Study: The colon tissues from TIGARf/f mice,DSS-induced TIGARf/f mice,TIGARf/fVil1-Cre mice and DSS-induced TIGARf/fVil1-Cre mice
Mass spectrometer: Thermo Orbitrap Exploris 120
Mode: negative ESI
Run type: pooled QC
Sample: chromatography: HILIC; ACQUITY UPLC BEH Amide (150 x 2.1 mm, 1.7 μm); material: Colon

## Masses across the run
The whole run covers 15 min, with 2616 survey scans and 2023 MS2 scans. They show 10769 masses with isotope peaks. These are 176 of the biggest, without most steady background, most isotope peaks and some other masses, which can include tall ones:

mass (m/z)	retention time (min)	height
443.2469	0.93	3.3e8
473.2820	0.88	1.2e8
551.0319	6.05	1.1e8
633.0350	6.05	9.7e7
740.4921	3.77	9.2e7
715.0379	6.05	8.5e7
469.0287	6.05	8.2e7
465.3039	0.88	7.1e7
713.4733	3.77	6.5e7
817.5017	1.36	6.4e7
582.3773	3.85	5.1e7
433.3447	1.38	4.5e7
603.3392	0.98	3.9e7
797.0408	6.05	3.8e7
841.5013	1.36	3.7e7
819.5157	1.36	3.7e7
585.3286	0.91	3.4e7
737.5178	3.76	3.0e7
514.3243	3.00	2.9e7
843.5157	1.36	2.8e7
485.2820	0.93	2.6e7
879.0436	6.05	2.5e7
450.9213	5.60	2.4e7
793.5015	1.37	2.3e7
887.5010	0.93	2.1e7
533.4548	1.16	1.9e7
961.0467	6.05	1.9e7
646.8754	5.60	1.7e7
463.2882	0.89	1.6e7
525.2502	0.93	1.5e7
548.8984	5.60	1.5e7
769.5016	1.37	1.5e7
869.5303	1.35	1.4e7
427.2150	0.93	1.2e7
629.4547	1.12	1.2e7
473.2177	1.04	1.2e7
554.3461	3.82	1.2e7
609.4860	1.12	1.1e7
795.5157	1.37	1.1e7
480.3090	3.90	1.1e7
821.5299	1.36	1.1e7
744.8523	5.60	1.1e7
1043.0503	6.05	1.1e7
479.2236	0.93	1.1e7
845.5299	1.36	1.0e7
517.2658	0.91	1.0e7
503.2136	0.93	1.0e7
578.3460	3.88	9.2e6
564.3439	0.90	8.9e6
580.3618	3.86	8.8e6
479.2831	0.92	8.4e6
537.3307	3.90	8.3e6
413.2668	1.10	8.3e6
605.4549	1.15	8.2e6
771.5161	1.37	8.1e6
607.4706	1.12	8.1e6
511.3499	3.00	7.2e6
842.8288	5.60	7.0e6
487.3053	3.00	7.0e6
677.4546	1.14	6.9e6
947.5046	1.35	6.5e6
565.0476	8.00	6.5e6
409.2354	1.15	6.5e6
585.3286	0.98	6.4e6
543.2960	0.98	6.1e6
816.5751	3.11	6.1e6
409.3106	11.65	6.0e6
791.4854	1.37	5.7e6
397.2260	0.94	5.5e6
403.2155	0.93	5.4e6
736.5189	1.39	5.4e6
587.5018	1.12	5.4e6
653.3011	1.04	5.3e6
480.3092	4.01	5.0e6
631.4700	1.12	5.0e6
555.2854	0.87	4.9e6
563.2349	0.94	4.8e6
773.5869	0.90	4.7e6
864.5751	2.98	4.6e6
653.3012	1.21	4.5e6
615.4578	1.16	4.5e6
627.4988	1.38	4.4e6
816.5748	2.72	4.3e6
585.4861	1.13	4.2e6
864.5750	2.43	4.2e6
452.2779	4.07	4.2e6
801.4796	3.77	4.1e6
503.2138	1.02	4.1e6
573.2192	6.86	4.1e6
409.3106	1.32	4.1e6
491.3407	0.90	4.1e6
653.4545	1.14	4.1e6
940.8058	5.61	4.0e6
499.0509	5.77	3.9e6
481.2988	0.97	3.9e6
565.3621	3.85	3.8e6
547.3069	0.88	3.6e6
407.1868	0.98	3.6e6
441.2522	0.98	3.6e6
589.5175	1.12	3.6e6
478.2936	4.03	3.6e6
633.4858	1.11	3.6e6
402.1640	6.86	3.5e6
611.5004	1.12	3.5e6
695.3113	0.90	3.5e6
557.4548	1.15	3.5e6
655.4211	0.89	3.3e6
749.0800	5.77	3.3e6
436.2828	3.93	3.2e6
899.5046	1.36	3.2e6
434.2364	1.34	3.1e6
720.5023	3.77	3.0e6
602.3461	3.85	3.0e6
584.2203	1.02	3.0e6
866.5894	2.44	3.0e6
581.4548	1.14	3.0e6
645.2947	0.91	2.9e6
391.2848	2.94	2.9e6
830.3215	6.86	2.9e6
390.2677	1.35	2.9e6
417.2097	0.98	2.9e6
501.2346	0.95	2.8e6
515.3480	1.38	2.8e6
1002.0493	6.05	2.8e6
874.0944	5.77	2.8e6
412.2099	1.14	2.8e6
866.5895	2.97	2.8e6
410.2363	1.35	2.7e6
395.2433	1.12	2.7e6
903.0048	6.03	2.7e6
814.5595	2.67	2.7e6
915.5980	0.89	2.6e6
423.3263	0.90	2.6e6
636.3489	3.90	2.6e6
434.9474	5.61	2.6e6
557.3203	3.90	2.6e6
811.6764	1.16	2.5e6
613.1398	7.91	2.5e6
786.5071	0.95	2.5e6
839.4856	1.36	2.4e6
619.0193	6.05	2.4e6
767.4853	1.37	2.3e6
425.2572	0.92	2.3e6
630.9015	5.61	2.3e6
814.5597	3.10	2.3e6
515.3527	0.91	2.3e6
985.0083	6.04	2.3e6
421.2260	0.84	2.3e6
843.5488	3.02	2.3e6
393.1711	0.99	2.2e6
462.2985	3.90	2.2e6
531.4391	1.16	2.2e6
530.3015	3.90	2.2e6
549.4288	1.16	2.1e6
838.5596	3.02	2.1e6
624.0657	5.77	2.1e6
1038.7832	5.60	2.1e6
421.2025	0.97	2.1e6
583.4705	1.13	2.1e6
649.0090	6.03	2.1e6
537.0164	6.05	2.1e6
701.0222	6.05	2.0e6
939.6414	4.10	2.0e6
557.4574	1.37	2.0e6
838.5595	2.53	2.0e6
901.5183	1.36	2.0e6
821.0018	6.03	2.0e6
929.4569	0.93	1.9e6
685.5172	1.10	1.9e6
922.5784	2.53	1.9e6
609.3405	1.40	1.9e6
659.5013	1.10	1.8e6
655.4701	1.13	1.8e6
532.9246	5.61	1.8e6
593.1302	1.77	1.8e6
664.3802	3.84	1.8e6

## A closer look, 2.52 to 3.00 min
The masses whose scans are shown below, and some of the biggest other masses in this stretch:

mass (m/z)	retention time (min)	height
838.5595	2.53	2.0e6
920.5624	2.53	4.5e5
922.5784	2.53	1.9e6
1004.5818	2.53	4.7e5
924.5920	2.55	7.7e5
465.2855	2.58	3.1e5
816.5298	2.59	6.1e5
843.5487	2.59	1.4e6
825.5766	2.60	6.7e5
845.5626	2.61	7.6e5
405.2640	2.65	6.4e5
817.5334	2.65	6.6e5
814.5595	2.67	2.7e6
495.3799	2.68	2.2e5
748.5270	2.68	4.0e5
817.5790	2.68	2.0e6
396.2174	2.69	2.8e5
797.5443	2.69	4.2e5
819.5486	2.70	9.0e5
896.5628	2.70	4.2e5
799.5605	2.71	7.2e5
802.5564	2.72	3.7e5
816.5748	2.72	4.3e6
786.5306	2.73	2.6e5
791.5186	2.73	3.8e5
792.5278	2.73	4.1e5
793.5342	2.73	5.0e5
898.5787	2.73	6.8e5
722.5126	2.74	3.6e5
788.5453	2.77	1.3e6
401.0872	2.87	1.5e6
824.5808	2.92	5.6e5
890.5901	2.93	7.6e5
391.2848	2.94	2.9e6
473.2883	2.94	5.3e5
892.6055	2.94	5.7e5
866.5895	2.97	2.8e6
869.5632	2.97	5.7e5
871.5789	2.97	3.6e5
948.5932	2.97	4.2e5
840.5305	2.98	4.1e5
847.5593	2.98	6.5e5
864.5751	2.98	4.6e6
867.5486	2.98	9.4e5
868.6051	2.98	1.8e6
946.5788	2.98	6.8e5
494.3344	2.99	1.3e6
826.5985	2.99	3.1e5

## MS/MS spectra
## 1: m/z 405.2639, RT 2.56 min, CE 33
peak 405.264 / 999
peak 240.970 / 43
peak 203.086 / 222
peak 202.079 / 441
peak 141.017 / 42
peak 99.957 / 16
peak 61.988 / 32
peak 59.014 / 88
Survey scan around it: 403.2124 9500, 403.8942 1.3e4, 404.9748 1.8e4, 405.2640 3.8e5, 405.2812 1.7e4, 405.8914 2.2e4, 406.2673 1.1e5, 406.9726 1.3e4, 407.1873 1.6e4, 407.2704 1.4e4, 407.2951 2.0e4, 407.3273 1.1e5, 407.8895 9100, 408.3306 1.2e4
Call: By mass alone: 59.014 C2H3O2-. Tentative formulas, best first: C24H37O5-, score 0.41.

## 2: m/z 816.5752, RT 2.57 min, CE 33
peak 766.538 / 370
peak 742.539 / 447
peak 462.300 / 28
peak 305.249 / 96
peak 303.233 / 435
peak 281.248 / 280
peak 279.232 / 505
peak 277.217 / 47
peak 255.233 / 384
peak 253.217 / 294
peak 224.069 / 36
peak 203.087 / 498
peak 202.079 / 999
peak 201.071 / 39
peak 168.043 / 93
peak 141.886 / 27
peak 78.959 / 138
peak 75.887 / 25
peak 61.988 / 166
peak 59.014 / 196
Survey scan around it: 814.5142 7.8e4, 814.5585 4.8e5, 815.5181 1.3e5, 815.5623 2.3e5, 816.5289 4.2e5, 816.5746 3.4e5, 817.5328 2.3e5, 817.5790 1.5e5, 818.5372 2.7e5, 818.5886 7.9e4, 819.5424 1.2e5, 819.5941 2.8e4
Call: The ion is C44H83NO10P-. (p = 0.99). Likely class: Glycerophospholipids.
Assigned peaks: 766.538 C43H77NO8P- | 742.539 C41H77NO8P- | 305.249 C20H33O2- | 303.233 C20H31O2- | 281.248 C18H33O2- | 279.232 C18H31O2- | 277.217 C18H29O2- | 255.233 C16H31O2- | 253.217 C16H29O2- | 168.043 C4H11NO4P- | 78.959 O3P- | 59.014 C2H3O2-

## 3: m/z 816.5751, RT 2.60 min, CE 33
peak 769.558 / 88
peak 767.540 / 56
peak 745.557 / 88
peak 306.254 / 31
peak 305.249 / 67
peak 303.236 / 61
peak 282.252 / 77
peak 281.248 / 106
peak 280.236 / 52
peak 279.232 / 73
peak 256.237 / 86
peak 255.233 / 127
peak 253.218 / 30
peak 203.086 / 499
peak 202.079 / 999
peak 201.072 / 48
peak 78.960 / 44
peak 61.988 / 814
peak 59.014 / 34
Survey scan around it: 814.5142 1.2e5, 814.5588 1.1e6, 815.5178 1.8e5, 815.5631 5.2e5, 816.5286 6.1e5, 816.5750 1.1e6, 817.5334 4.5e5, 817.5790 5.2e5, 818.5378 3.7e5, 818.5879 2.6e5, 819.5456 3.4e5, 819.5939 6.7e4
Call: The ion is C44H83NO10P-. This scan alone may not settle the call. (p = 0.97).
Assigned peaks: 305.249 C20H33O2- | 281.248 C18H33O2- | 255.233 C16H31O2- | 78.960 O3P-

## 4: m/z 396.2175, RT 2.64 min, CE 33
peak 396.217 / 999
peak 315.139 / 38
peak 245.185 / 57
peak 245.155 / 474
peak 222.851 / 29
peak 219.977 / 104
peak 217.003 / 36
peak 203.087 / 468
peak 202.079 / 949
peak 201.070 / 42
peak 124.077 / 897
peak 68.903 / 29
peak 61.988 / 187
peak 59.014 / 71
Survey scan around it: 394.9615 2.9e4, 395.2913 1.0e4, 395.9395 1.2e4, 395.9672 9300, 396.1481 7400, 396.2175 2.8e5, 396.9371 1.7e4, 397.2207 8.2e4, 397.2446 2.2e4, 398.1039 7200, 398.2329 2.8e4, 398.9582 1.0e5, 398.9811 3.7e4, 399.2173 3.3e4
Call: Level 4: C24H30NO4-.
Assigned peaks: 396.217 precursor | 315.139 C22H19O2- | 245.155 C16H21O2- | 124.077 C7H10NO- | 59.014 C2H3O2-

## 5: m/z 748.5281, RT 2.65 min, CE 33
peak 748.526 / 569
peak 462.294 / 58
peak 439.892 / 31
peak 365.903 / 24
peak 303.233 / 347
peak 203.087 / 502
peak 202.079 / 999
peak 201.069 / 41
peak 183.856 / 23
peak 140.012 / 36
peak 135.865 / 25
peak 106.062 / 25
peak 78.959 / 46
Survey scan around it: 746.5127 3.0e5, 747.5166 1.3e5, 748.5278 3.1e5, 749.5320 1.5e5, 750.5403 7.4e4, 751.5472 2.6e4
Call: Ion C43H75NO7P-; neutral C43H76NO7P, RDBE 7; structure open.
Assigned peaks: 748.526 precursor | 303.233 C20H31O2- | 78.959 O3P-

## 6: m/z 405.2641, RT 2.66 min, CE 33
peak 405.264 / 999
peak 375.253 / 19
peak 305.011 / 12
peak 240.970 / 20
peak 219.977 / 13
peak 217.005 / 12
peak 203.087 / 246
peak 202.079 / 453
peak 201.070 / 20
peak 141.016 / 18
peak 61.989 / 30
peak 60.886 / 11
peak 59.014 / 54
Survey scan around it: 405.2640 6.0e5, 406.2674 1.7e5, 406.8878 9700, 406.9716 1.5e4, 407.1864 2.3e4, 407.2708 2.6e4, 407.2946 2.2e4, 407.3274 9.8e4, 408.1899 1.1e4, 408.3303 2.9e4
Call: Tentative formulas, best first: C24H37O5-, score 0.88. The first would be C24H38O5 as [M-H]-. Assuming C24H37O5-: assigned ions: 375.253 C23H35O4-, 59.014 C2H3O2-.

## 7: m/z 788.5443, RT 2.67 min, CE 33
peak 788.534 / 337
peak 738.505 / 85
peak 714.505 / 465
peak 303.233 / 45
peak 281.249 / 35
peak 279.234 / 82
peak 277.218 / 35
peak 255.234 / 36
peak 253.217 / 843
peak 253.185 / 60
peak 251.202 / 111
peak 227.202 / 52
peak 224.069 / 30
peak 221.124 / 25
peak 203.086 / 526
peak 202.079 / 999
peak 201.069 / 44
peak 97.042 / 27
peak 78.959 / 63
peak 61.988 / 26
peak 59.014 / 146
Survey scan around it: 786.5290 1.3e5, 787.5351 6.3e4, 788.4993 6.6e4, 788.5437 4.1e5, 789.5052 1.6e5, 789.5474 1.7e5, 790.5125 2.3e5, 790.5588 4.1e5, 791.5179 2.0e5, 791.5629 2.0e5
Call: Level 3: PC 16:1_16:1 | C40H76NO8P | [M+CH3COO]-.
Assigned peaks: 303.233 C20H31O2- | 279.234 C18H31O2- | 253.217 C16H29O2- | 251.202 C16H27O2- | 227.202 C14H27O2- | 78.959 O3P- | 59.014 C2H3O2-

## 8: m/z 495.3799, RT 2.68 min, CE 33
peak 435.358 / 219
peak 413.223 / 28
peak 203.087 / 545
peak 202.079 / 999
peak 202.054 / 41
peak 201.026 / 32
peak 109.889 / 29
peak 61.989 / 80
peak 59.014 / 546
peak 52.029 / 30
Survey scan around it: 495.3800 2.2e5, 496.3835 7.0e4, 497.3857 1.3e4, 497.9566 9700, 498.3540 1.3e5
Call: Precursor loses C2H4O2 to 435.358. By mass alone: 59.014 C2H3O2-.

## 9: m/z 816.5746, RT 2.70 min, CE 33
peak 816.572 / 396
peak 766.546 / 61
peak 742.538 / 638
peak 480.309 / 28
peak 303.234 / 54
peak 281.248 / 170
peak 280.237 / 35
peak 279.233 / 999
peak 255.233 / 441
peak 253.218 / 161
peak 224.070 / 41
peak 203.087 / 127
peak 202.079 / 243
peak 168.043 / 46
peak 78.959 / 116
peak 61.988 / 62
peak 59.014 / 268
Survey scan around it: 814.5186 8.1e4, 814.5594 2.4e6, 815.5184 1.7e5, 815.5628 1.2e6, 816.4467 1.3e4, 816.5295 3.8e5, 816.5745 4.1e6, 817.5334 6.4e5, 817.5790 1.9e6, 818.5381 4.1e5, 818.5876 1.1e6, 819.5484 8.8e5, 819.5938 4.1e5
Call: PC 34:2, C42H80NO8P, [M+CH3COO]-; phosphatidylcholine by its class-specific fragments.
Assigned peaks: 816.572 precursor | 742.538 C41H77NO8P- | 281.248 C18H33O2- | 279.233 C18H31O2- | 255.233 C16H31O2- | 253.218 C16H29O2- | 224.070 C7H15NO5P- | 168.043 C4H11NO4P- | 78.959 O3P- | 59.014 C2H3O2-

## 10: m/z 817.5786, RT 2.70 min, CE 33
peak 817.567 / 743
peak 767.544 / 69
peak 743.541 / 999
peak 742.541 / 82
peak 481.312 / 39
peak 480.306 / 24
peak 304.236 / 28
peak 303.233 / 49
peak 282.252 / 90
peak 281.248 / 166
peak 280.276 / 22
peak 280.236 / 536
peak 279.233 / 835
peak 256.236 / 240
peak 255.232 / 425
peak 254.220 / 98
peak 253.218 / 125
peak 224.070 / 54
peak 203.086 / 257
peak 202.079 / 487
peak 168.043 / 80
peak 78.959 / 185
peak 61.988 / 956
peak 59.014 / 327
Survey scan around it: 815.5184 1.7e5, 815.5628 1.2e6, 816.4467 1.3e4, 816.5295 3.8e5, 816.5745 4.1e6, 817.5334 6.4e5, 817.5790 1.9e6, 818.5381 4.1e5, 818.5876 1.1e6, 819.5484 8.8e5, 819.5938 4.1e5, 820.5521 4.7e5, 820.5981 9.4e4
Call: The ion is C44H83NO10P-. What was isolated is the M+1 isotope of that ion. (p = 0.98)

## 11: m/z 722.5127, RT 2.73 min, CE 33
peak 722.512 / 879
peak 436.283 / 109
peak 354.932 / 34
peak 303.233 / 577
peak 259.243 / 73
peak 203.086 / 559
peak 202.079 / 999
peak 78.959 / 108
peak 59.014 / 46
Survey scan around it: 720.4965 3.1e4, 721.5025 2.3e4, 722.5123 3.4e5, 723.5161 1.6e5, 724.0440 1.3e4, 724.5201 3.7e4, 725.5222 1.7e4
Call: Ion C41H73NO7P-, likely [M-H]- of C41H74NO7P; structure open. (p = 0.99). Likely class: Glycerophospholipids.
Assigned peaks: 722.512 precursor | 436.283 C21H43NO6P- | 303.233 C20H31O2- | 259.243 C19H31- | 78.959 O3P- | 59.014 C2H3O2-

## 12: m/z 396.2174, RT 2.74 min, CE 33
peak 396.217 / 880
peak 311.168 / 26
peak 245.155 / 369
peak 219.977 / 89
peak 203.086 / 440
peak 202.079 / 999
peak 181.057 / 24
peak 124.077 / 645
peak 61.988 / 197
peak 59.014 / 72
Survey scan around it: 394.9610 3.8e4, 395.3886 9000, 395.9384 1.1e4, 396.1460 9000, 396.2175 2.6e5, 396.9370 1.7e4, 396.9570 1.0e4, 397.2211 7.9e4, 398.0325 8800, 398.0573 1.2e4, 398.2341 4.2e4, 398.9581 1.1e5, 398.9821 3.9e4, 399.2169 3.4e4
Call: Tentative formulas, best first: C24H30NO4-, score 0.70. Assuming C24H30NO4-: fragments: 245.155 C16H21O2-, 124.077 C7H10NO-, 59.014 C2H3O2-.

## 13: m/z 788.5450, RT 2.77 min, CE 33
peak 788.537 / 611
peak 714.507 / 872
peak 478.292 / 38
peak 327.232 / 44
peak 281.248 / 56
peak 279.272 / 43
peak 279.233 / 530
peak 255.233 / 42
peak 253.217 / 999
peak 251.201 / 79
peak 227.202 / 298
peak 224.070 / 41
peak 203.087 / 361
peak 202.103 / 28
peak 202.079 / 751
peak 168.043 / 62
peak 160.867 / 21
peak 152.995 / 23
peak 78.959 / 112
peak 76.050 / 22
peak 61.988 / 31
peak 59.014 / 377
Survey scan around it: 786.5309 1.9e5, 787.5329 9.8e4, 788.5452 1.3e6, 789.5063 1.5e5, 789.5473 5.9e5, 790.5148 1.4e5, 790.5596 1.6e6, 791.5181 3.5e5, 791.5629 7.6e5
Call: Fragments are those of a phosphatidylcholine. Mass fits PC 16:1_16:1, C40H76NO8P, as [M+CH3COO]-.
Assigned peaks: 788.537 precursor | 714.507 C39H73NO8P- | 327.232 C22H31O2- | 281.248 C18H33O2- | 279.233 C18H31O2- | 255.233 C16H31O2- | 253.217 C16H29O2- | 251.201 C16H27O2- | 227.202 C14H27O2- | 224.070 C7H15NO5P- | 168.043 C4H11NO4P- | 78.959 O3P- | 59.014 C2H3O2-

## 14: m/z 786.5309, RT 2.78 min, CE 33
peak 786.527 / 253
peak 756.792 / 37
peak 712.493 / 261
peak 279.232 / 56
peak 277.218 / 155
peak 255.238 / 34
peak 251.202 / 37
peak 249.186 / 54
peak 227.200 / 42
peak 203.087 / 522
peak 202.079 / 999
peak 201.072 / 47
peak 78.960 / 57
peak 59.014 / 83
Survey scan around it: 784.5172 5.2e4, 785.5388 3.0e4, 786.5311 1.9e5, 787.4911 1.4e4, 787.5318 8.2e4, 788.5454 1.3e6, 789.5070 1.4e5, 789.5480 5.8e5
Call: Tentative composition C42H77NO10P-. (p = 0.53).
Assigned peaks: 786.527 precursor | 712.493 C39H71NO8P- | 249.186 C16H25O2- | 78.960 O3P- | 59.014 C2H3O2-

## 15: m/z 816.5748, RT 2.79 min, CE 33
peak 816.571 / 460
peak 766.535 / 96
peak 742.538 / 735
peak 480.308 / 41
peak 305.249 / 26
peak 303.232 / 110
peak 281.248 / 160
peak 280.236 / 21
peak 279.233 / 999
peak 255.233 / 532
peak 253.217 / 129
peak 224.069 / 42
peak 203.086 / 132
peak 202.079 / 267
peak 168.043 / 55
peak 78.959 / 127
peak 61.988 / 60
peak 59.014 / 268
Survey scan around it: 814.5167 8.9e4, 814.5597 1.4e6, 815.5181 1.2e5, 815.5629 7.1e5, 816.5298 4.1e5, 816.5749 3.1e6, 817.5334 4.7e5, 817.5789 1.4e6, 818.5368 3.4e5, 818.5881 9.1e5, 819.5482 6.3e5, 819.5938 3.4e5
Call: The fragments point to phosphatidylcholine: PC 16:0_18:2, C42H80NO8P, [M+CH3COO]-. Chain lengths come from the fragments; sn-positions and double-bond positions are open.
Assigned peaks: 816.571 precursor | 742.538 C41H77NO8P- | 303.232 C20H31O2- | 281.248 C18H33O2- | 279.233 C18H31O2- | 255.233 C16H31O2- | 253.217 C16H29O2- | 224.069 C7H15NO5P- | 168.043 C4H11NO4P- | 78.959 O3P- | 59.014 C2H3O2-

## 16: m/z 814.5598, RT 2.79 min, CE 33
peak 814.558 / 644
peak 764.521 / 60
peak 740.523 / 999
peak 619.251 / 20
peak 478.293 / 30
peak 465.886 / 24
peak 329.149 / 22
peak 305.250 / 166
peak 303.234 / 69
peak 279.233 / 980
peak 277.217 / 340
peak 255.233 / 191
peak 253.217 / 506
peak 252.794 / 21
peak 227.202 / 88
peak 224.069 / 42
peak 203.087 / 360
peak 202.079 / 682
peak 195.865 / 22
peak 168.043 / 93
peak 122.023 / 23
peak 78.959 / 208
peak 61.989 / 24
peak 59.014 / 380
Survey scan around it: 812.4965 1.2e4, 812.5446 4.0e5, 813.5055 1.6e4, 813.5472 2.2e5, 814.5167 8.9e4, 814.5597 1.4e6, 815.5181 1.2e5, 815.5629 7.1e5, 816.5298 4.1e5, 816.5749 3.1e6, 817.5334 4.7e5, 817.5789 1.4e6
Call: Lipid: PC 34:3 (C42H78NO8P, [M+CH3COO]-).
Assigned peaks: 814.558 precursor | 740.523 C41H75NO8P- | 305.250 C20H33O2- | 279.233 C18H31O2- | 277.217 C18H29O2- | 255.233 C16H31O2- | 253.217 C16H29O2- | 227.202 C14H27O2- | 224.069 C7H15NO5P- | 168.043 C4H11NO4P- | 78.959 O3P- | 59.014 C2H3O2-

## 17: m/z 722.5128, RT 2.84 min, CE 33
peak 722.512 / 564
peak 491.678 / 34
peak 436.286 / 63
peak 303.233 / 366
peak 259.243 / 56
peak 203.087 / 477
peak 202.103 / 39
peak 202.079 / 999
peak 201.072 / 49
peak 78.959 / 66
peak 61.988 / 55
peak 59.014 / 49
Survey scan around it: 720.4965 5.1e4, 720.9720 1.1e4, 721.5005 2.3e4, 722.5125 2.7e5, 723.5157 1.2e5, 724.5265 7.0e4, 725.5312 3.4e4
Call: Ion C41H73NO7P-, likely [M-H]- of C41H74NO7P; structure open. (p = 0.99).
Assigned peaks: 722.512 precursor | 303.233 C20H31O2- | 259.243 C19H31- | 78.959 O3P- | 59.014 C2H3O2-

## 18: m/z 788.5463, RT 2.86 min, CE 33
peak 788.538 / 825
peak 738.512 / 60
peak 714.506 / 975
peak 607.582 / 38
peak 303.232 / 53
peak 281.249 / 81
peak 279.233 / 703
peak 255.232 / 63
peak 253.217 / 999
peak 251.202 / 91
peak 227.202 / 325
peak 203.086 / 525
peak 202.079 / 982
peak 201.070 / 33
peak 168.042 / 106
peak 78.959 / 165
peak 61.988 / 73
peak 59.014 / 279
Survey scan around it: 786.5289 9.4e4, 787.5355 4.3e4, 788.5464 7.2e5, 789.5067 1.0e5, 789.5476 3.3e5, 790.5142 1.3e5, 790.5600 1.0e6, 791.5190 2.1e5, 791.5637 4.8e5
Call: The fragments point to phosphatidylcholine: PC 16:1_16:1, C40H76NO8P, [M+CH3COO]-.
Assigned peaks: 788.538 precursor | 714.506 C39H73NO8P- | 303.232 C20H31O2- | 281.249 C18H33O2- | 279.233 C18H31O2- | 253.217 C16H29O2- | 251.202 C16H27O2- | 227.202 C14H27O2- | 168.042 C4H11NO4P- | 78.959 O3P- | 59.014 C2H3O2-

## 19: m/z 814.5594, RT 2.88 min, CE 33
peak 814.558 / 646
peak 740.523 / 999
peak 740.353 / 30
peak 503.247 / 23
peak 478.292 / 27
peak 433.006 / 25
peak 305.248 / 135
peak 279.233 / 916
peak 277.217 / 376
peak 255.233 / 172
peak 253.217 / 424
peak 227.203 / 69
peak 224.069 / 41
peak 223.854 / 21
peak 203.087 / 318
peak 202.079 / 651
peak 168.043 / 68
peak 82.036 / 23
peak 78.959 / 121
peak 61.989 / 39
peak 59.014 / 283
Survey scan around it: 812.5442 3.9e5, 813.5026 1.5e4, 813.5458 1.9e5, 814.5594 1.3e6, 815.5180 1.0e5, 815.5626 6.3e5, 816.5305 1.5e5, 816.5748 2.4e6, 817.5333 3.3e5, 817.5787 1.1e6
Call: [M+CH3COO]- of PC 34:3, C42H78NO8P (rule-based lipid annotation). Sum composition; the individual chains are not resolved.
Assigned peaks: 814.558 precursor | 740.523 C41H75NO8P- | 305.248 C20H33O2- | 279.233 C18H31O2- | 277.217 C18H29O2- | 255.233 C16H31O2- | 253.217 C16H29O2- | 227.203 C14H27O2- | 224.069 C7H15NO5P- | 168.043 C4H11NO4P- | 78.959 O3P- | 59.014 C2H3O2-

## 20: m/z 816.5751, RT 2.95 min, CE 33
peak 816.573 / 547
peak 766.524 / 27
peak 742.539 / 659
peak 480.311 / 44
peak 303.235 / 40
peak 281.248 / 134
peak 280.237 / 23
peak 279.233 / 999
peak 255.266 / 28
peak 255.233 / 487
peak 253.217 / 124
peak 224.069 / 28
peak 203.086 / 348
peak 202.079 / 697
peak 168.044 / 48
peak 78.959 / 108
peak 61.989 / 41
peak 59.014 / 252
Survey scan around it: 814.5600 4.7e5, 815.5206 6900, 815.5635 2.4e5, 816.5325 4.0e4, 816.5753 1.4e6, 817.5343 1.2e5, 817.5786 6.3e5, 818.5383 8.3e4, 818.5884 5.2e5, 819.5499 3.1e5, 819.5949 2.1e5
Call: [M+CH3COO]- of PC 16:0_18:2, C42H80NO8P (rule-based lipid annotation).
Assigned peaks: 816.573 precursor | 742.539 C41H77NO8P- | 281.248 C18H33O2- | 279.233 C18H31O2- | 255.233 C16H31O2- | 253.217 C16H29O2- | 168.044 C4H11NO4P- | 78.959 O3P- | 59.014 C2H3O2-

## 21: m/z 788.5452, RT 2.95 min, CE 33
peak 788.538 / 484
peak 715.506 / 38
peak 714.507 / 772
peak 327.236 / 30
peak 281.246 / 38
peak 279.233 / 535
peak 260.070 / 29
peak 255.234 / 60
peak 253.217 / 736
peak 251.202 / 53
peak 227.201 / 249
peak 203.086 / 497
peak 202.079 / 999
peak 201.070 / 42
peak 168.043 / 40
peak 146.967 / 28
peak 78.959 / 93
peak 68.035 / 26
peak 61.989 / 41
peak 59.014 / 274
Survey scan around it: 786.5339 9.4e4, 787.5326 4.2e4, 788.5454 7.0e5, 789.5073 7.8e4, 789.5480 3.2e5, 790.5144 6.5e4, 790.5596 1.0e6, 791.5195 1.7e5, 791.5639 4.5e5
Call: Lipid: PC 32:2 (C40H76NO8P, [M+CH3COO]-).
Assigned peaks: 788.538 precursor | 714.507 C39H73NO8P- | 279.233 C18H31O2- | 253.217 C16H29O2- | 251.202 C16H27O2- | 227.201 C14H27O2- | 168.043 C4H11NO4P- | 78.959 O3P- | 59.014 C2H3O2-

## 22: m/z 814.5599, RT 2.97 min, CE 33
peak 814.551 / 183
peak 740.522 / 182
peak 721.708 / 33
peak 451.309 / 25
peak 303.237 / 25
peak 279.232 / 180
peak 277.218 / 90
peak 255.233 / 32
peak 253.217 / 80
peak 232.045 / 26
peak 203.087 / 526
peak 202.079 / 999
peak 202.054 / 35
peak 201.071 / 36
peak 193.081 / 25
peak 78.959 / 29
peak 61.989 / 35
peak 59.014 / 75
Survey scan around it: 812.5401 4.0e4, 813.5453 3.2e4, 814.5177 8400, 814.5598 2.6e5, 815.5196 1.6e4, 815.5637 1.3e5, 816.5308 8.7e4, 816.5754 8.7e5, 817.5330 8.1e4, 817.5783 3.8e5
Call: Ion C44H81NO10P-, likely [M+CH3COO]- of C42H78NO8P; structure open. (p = 0.95).
Assigned peaks: 814.551 precursor | 740.522 C41H75NO8P- | 279.232 C18H31O2- | 253.217 C16H29O2- | 59.014 C2H3O2-

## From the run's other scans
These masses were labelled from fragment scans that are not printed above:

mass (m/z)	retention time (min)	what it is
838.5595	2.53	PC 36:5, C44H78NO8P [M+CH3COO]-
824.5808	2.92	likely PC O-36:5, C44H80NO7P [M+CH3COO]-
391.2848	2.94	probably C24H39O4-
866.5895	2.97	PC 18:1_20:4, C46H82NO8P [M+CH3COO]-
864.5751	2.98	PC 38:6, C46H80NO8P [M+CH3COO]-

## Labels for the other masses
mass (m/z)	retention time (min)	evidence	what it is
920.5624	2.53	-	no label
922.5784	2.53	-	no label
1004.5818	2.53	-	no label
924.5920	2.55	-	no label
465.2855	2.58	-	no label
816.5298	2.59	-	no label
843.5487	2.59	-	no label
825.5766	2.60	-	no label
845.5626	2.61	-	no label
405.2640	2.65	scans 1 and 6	no label
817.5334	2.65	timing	probably [M+NO3]- of the molecule that gives 814.5595 (PC 34:3)
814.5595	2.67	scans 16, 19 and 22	PC 34:3, C42H78NO8P [M+CH3COO]-
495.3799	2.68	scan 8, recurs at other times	no label (perhaps background, or a peak's tail)
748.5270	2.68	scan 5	C43H75NO7P-
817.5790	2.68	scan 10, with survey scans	probably an isotope peak of 816.5748
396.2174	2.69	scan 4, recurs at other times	C24H30NO4- (perhaps background, or a peak's tail)
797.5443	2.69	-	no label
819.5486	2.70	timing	probably [M+NO3]- of the molecule that gives 816.5748 (PC 34:2)
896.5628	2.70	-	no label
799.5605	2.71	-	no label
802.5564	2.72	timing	probably [M+HCOO]- of the molecule that gives 816.5748 (PC 34:2)
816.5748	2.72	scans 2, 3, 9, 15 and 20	PC 34:2, C42H80NO8P [M+CH3COO]-
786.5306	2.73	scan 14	tentatively C42H77NO10P-
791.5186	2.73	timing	probably [M+NO3]- of the molecule that gives 788.5453 (PC 16:1_16:1)
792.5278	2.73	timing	probably [M+Cl]- of the molecule that gives 816.5748 (PC 34:2)
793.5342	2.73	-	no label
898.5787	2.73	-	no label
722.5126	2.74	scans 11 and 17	probably C41H74NO7P [M-H]-
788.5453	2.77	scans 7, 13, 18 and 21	PC 16:1_16:1, C40H76NO8P [M+CH3COO]-
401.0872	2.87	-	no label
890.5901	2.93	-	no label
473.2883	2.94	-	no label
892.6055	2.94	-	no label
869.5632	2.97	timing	probably [M+NO3]- of the molecule that gives 866.5895 (PC 18:1_20:4)
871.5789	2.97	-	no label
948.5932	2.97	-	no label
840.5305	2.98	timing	probably [M+Cl]- of the molecule that gives 864.5751 (PC 38:6)
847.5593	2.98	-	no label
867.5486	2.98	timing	probably [M+NO3]- of the molecule that gives 864.5751 (PC 38:6)
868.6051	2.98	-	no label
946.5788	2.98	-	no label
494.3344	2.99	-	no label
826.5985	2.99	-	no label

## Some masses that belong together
- At 2.67 min, 2 masses probably come from one molecule, PC 34:3 (C42H78NO8P): 814.5595 [M+CH3COO]- and 817.5334 [M+NO3]-.
- At 2.72 min, 4 masses probably come from one molecule, PC 34:2 (C42H80NO8P): 816.5748 [M+CH3COO]-, 802.5564 [M+HCOO]-, 792.5278 [M+Cl]- and 819.5486 [M+NO3]-.
- At 2.77 min, 2 masses probably come from one molecule, PC 16:1_16:1 (C40H76NO8P): 788.5453 [M+CH3COO]- and 791.5186 [M+NO3]-.
- At 2.97 min, 2 masses probably come from one molecule, PC 18:1_20:4 (C46H82NO8P): 866.5895 [M+CH3COO]- and 869.5632 [M+NO3]-.
- At 2.98 min, 3 masses probably come from one molecule, PC 38:6 (C46H80NO8P): 864.5751 [M+CH3COO]-, 840.5305 [M+Cl]- and 867.5486 [M+NO3]-.